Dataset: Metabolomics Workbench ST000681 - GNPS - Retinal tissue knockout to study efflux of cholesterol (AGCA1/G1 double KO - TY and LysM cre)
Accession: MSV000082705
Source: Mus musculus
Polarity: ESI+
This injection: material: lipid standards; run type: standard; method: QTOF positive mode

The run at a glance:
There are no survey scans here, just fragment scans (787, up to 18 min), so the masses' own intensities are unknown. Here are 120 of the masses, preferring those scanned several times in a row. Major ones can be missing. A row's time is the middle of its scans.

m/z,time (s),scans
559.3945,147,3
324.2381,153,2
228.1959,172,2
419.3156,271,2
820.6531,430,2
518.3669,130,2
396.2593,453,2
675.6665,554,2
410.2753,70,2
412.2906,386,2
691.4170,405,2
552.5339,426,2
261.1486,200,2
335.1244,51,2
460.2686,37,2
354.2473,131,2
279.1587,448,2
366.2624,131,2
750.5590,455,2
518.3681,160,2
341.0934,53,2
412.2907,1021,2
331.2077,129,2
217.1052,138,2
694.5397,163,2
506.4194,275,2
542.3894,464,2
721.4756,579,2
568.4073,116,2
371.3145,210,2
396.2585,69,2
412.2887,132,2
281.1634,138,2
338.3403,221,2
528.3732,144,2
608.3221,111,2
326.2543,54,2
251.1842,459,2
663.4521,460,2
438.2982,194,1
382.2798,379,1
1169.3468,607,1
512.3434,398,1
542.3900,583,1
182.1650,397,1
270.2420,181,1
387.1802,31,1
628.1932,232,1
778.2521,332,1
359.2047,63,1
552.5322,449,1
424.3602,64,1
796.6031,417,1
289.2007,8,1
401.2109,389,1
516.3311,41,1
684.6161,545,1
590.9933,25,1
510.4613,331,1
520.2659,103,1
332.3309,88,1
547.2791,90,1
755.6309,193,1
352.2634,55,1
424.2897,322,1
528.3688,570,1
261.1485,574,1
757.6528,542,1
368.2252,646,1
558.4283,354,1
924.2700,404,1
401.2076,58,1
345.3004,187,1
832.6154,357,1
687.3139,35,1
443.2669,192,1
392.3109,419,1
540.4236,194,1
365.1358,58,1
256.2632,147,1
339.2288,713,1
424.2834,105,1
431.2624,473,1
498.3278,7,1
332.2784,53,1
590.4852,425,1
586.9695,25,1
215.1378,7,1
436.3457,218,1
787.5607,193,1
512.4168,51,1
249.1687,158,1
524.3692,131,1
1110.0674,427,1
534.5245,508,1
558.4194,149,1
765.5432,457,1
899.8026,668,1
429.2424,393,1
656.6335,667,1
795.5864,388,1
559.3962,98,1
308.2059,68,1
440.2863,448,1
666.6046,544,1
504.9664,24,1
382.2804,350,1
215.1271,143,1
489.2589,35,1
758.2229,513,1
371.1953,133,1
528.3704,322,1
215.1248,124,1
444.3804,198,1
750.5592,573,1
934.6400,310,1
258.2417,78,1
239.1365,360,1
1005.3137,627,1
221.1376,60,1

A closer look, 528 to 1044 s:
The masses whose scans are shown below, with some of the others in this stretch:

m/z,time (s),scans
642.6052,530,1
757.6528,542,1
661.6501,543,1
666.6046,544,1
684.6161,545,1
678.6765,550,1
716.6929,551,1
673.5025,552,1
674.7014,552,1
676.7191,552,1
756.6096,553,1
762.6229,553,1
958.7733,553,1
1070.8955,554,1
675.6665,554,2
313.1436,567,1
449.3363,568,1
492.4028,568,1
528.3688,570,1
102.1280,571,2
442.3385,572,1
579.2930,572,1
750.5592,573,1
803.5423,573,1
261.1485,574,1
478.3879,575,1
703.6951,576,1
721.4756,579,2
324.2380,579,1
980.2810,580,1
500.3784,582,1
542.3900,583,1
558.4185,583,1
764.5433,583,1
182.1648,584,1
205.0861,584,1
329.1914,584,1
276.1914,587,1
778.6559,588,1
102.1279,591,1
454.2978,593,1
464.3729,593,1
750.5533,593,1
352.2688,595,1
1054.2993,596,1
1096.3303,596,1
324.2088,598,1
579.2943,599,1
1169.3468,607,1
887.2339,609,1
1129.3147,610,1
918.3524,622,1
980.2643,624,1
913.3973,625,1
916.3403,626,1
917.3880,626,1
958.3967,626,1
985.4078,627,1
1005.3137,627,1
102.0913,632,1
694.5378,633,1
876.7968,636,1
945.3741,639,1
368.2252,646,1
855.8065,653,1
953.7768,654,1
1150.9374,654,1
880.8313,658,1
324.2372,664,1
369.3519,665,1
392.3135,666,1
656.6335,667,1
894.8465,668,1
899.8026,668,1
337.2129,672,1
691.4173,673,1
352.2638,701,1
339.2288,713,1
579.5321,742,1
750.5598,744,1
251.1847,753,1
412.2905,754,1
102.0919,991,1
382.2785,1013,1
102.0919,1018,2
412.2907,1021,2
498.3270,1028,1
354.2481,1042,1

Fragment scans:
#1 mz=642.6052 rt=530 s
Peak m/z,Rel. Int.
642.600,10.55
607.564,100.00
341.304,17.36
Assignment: Ion formula probably C39H80NO5+.

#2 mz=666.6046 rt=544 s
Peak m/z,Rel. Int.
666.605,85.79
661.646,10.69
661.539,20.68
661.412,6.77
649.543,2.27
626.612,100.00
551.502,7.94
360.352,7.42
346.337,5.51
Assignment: Likely inorganic or metal-containing ion.

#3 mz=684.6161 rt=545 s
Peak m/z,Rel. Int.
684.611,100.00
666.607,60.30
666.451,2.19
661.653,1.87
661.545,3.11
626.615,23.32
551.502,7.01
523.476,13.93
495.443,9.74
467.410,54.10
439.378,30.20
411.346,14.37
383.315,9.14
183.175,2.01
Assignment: The ion is C41H82NO6+. Likely class: Glycerolipids. This scan alone may not settle the call.

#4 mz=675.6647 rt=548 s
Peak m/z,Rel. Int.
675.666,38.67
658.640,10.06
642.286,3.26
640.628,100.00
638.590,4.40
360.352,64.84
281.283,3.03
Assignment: Losses from the precursor: NH3 to 658.640, H2O + NH3 to 640.628.

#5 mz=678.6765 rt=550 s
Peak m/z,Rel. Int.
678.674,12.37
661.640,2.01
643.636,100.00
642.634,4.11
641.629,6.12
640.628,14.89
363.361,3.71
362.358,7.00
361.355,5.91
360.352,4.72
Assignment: Ion formula probably C44H88NO3+.

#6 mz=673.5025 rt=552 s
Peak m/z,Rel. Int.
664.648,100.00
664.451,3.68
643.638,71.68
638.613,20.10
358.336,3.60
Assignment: Likely inorganic or metal-containing ion.

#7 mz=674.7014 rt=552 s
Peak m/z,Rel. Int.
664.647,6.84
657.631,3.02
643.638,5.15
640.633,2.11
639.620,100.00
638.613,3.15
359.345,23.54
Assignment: Likely inorganic or metal-containing ion.

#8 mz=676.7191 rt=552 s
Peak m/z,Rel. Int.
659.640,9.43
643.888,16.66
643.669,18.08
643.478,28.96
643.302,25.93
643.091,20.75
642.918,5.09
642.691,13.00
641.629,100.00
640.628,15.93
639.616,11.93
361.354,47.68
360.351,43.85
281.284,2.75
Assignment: Likely inorganic or metal-containing ion.

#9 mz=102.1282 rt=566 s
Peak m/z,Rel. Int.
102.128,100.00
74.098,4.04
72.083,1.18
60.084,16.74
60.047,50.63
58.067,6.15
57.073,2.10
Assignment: Ion formula probably C6H16N+.

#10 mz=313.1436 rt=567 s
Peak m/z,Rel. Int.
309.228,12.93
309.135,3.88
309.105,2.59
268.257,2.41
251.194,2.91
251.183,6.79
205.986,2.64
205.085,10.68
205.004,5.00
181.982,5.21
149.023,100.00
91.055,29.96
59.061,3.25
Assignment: Candidate ion formulas, none certain: C19H21O4+ 0.84. If right, neutral C19H20O4, [M+H]+. By mass alone: 91.055 C7H7+.

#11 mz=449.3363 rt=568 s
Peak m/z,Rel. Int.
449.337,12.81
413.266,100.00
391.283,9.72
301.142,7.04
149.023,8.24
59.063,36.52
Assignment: Ion formula probably C29H46NaO2+. Possibly formed in the source. Some main peaks are unassigned, so the spectrum may be mixed.

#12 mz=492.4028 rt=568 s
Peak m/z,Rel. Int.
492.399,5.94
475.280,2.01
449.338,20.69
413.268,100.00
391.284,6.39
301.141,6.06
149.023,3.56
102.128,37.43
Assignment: Ion formula probably C30H54NO4+. This scan alone may not settle the call. Some main peaks are unassigned, so the spectrum may be mixed.

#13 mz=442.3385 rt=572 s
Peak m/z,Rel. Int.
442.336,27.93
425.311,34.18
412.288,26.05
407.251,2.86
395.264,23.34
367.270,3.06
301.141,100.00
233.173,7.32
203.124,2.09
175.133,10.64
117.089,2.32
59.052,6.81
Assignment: Ion formula probably C21H48NO8+. This scan alone may not settle the call. Some main peaks are unassigned, so the spectrum may be mixed.

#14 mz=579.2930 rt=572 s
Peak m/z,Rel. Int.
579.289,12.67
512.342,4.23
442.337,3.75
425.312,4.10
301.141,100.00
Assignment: Ion formula probably C32H44NaO8+.

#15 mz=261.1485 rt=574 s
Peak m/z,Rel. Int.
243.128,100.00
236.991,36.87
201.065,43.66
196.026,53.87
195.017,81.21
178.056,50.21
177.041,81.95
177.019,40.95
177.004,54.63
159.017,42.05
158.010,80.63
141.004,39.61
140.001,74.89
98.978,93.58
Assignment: Ion formula probably C16H21O3+. This scan alone may not settle the call. Some main peaks are unassigned, so the spectrum may be mixed.

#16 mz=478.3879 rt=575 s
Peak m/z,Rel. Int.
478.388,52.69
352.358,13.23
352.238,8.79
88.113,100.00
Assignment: Ion formula probably C29H52NO4+.

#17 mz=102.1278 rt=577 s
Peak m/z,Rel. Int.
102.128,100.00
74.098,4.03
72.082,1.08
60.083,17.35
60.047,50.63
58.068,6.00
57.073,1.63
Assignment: Ion formula probably C6H16N+.

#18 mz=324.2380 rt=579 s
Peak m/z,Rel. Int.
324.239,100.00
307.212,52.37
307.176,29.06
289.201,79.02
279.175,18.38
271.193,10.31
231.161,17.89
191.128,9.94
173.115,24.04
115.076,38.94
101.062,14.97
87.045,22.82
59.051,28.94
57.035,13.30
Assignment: Candidate ion formulas, none certain: C15H34NO6+ 0.61. Losses from the precursor: NH3 to 307.212, H2O + NH3 to 289.201. By mass alone: 87.045 C4H7O2+, 57.035 C3H5O+.

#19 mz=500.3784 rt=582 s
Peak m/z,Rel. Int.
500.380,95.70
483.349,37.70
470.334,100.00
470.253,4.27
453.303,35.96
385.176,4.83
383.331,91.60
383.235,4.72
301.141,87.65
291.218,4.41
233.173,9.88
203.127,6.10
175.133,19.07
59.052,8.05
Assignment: Ion formula probably C24H54NO9+. This spectrum alone may not be enough to confirm it.

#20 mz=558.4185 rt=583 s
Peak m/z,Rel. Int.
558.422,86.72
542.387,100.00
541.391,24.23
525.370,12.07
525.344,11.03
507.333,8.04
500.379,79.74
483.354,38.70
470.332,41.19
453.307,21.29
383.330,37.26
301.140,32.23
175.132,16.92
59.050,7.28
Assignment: Losses from the precursor: NH3 to 541.391. By mass alone: 59.050 C3H7O+.

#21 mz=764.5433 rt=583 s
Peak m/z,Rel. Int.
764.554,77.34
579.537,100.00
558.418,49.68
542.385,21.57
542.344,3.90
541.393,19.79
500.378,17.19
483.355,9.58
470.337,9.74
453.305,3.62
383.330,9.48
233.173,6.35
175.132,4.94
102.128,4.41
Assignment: Fragments are those of a phosphatidylserine. Mass fits PS 34:0, C40H78NO10P, as [M+H]+. Only the total of carbons and double bonds is known.

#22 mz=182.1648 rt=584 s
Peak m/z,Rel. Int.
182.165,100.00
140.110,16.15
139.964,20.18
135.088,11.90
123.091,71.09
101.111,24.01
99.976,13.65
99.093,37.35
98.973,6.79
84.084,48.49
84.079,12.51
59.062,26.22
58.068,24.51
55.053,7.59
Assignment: Losses from the precursor: C3H9N to 123.091. By mass alone: 99.093 C5H11N2+, 55.053 C4H7+.

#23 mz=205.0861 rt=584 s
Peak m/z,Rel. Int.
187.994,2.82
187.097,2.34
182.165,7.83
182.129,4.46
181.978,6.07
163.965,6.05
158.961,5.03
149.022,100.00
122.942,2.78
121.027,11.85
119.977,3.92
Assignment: [M+H-H2O]+ of C12H14O4; probably Monobutyl phthalate, CCCCOC(=O)c1ccccc1C(=O)O or a near isomer.
Candidates for C12H14O4 [M+H-H2O]+, with the chance of each:
  0.38 Monobutyl phthalate, CCCCOC(=O)c1ccccc1C(=O)O
  0.62 other

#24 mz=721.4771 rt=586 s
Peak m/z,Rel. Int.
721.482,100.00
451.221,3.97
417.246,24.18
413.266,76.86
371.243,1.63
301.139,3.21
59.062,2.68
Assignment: Candidate ion formulas, none certain: C39H71NaO8P+ 0.24; C41H70O8P+ 0.14; C36H70N2O10P+ 0.08.

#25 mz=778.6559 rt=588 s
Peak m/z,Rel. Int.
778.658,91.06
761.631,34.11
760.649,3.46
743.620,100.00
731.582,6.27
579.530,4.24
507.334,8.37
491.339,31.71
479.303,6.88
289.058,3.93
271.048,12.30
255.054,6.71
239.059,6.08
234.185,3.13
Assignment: Losses from the precursor: NH3 to 761.631, H2O + NH3 to 743.620.

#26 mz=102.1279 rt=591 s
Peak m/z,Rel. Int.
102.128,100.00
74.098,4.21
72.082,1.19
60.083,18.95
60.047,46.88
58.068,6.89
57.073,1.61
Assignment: Ion formula probably C6H16N+.

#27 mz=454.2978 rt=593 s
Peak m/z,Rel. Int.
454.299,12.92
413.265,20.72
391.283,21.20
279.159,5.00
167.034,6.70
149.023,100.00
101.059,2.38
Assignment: Candidate ion formulas, none certain: C28H40NO4+ 0.25.

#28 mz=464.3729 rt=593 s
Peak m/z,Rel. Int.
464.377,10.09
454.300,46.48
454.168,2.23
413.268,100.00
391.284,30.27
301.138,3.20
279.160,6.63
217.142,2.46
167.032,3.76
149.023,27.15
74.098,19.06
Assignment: The ion is C28H50NO4+. This scan alone may not settle the call. Some main peaks are unassigned, so the spectrum may be mixed.

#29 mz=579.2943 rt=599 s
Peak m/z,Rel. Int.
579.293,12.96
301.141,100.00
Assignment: Ion formula probably C32H44NaO8+. This scan alone may not settle the call.

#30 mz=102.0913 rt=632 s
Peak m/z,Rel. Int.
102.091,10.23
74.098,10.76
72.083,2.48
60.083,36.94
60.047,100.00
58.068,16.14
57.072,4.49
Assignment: Ion formula probably C5H12NO+.

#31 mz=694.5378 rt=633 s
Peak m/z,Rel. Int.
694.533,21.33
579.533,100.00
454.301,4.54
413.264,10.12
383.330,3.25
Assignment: The ion is C37H77NO8P+.

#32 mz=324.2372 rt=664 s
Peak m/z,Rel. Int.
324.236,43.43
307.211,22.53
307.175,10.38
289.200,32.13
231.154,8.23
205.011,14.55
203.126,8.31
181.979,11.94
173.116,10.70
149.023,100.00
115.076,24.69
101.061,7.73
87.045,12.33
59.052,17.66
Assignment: Losses from the precursor: NH3 to 307.211, H2O + NH3 to 289.200. By mass alone: 87.045 C4H7O2+.

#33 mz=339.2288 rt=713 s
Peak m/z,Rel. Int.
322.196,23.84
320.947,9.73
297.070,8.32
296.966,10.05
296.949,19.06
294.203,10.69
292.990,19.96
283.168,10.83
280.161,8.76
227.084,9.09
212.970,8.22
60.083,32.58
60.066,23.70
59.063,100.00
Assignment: Losses from the precursor: C4H8 to 283.168.

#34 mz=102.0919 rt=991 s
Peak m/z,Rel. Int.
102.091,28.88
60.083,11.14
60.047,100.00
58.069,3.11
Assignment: Ion formula probably C5H12NO+. Some main peaks are unassigned, so the spectrum may be mixed.

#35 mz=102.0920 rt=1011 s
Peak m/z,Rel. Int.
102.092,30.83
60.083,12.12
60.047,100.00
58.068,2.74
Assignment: Ion formula probably C5H12NO+. Some main peaks are unassigned, so the spectrum may be mixed.

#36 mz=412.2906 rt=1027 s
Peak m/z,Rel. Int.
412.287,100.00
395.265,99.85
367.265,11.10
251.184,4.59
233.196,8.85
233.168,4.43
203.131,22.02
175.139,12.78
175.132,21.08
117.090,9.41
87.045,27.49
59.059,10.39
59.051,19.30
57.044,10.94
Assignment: Ion formula probably C19H42NO8+.

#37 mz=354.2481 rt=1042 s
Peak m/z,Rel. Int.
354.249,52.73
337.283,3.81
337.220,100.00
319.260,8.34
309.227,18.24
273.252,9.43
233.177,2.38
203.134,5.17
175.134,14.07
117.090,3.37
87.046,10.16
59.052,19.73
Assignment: Likely formula C16H32O7 ([M+NH4]+, ion C16H36NO7+).
Candidates for C16H32O7 [M+NH4]+, with the chance of each:
  0.09 CC(O)COC(C)COC(C)COC(C)COC(C)COC=O (in silico)
  0.05 O=COCCCOCCCOCCCOCCCOCCCO (in silico)
  0.86 other

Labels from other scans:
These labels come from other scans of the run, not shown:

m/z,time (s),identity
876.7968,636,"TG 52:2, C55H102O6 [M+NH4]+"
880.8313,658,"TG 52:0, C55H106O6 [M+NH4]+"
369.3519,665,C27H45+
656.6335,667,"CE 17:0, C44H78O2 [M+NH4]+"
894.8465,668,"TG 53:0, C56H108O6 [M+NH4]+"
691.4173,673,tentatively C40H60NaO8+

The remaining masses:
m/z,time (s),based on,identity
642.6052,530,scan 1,tentatively C39H80NO5+
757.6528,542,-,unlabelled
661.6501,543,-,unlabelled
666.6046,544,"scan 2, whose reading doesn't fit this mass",unlabelled
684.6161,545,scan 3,probably C41H82NO6+
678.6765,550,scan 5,tentatively C44H88NO3+
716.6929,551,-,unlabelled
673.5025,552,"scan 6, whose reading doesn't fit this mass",unlabelled
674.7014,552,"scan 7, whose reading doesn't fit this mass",unlabelled
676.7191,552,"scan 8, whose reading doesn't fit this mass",unlabelled
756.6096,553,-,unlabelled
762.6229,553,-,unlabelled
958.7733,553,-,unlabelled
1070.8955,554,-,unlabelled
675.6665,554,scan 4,unlabelled
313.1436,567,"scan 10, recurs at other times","unlabelled (perhaps background, or a peak's tail)"
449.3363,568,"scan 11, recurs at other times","tentatively C29H46NaO2+ (the spectrum may be mixed) (perhaps background, or a peak's tail)"
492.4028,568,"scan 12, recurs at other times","tentatively C30H54NO4+ (the spectrum may be mixed) (perhaps background, or a peak's tail)"
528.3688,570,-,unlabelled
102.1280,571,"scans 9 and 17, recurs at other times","tentatively C6H16N+ (perhaps background, or a peak's tail)"
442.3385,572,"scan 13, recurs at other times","tentatively C21H48NO8+ (the spectrum may be mixed) (perhaps background, or a peak's tail)"
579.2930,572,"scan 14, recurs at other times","tentatively C32H44NaO8+ (perhaps background, or a peak's tail)"
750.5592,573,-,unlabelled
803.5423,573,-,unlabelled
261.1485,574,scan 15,tentatively C16H21O3+ (the spectrum may be mixed)
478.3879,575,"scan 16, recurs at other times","tentatively C29H52NO4+ (perhaps background, or a peak's tail)"
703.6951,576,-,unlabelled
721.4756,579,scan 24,unlabelled
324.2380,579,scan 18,unlabelled
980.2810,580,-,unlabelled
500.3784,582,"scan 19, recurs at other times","tentatively C24H54NO9+ (perhaps background, or a peak's tail)"
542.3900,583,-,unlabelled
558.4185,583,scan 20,unlabelled
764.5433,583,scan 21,"PS 34:0, C40H78NO10P [M+H]+"
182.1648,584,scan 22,unlabelled
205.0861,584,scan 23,"likely Monobutyl phthalate or an isomer, C12H14O4 [M+H-H2O]+, usually a lab contaminant"
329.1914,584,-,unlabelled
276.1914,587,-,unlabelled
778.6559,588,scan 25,unlabelled
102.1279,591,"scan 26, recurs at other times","tentatively C6H16N+ (perhaps background, or a peak's tail)"
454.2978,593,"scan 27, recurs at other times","unlabelled (perhaps background, or a peak's tail)"
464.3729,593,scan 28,probably C28H50NO4+ (the spectrum may be mixed)
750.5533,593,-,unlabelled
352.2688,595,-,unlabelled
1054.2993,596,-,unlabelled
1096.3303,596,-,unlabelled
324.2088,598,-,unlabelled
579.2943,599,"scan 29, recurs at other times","tentatively C32H44NaO8+ (perhaps background, or a peak's tail)"
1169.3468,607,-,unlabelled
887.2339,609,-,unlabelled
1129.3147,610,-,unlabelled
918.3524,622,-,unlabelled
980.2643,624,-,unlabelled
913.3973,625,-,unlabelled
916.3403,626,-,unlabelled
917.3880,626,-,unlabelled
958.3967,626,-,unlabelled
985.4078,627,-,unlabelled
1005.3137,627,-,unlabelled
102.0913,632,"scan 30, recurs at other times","tentatively C5H12NO+ (perhaps background, or a peak's tail)"
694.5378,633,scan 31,probably C37H77NO8P+
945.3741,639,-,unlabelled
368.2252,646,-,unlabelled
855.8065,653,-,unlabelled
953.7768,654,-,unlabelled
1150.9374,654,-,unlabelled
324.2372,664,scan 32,unlabelled
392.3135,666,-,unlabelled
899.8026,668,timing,probably [M+Na]+ of the molecule that gives 894.8465 (TG 53:0)
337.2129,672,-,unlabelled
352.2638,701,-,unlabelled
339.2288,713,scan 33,unlabelled
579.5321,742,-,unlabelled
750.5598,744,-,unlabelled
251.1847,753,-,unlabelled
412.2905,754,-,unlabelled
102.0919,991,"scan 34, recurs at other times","tentatively C5H12NO+ (the spectrum may be mixed) (perhaps background, or a peak's tail)"
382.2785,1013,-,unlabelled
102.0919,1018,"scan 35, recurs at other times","tentatively C5H12NO+ (the spectrum may be mixed) (perhaps background, or a peak's tail)"
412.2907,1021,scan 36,tentatively C19H42NO8+
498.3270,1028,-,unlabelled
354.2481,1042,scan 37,probably C16H32O7 [M+NH4]+

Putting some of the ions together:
- At 668 s, 2 masses probably come from one molecule, TG 53:0 (C56H108O6): 894.8465 [M+NH4]+ and 899.8026 [M+Na]+.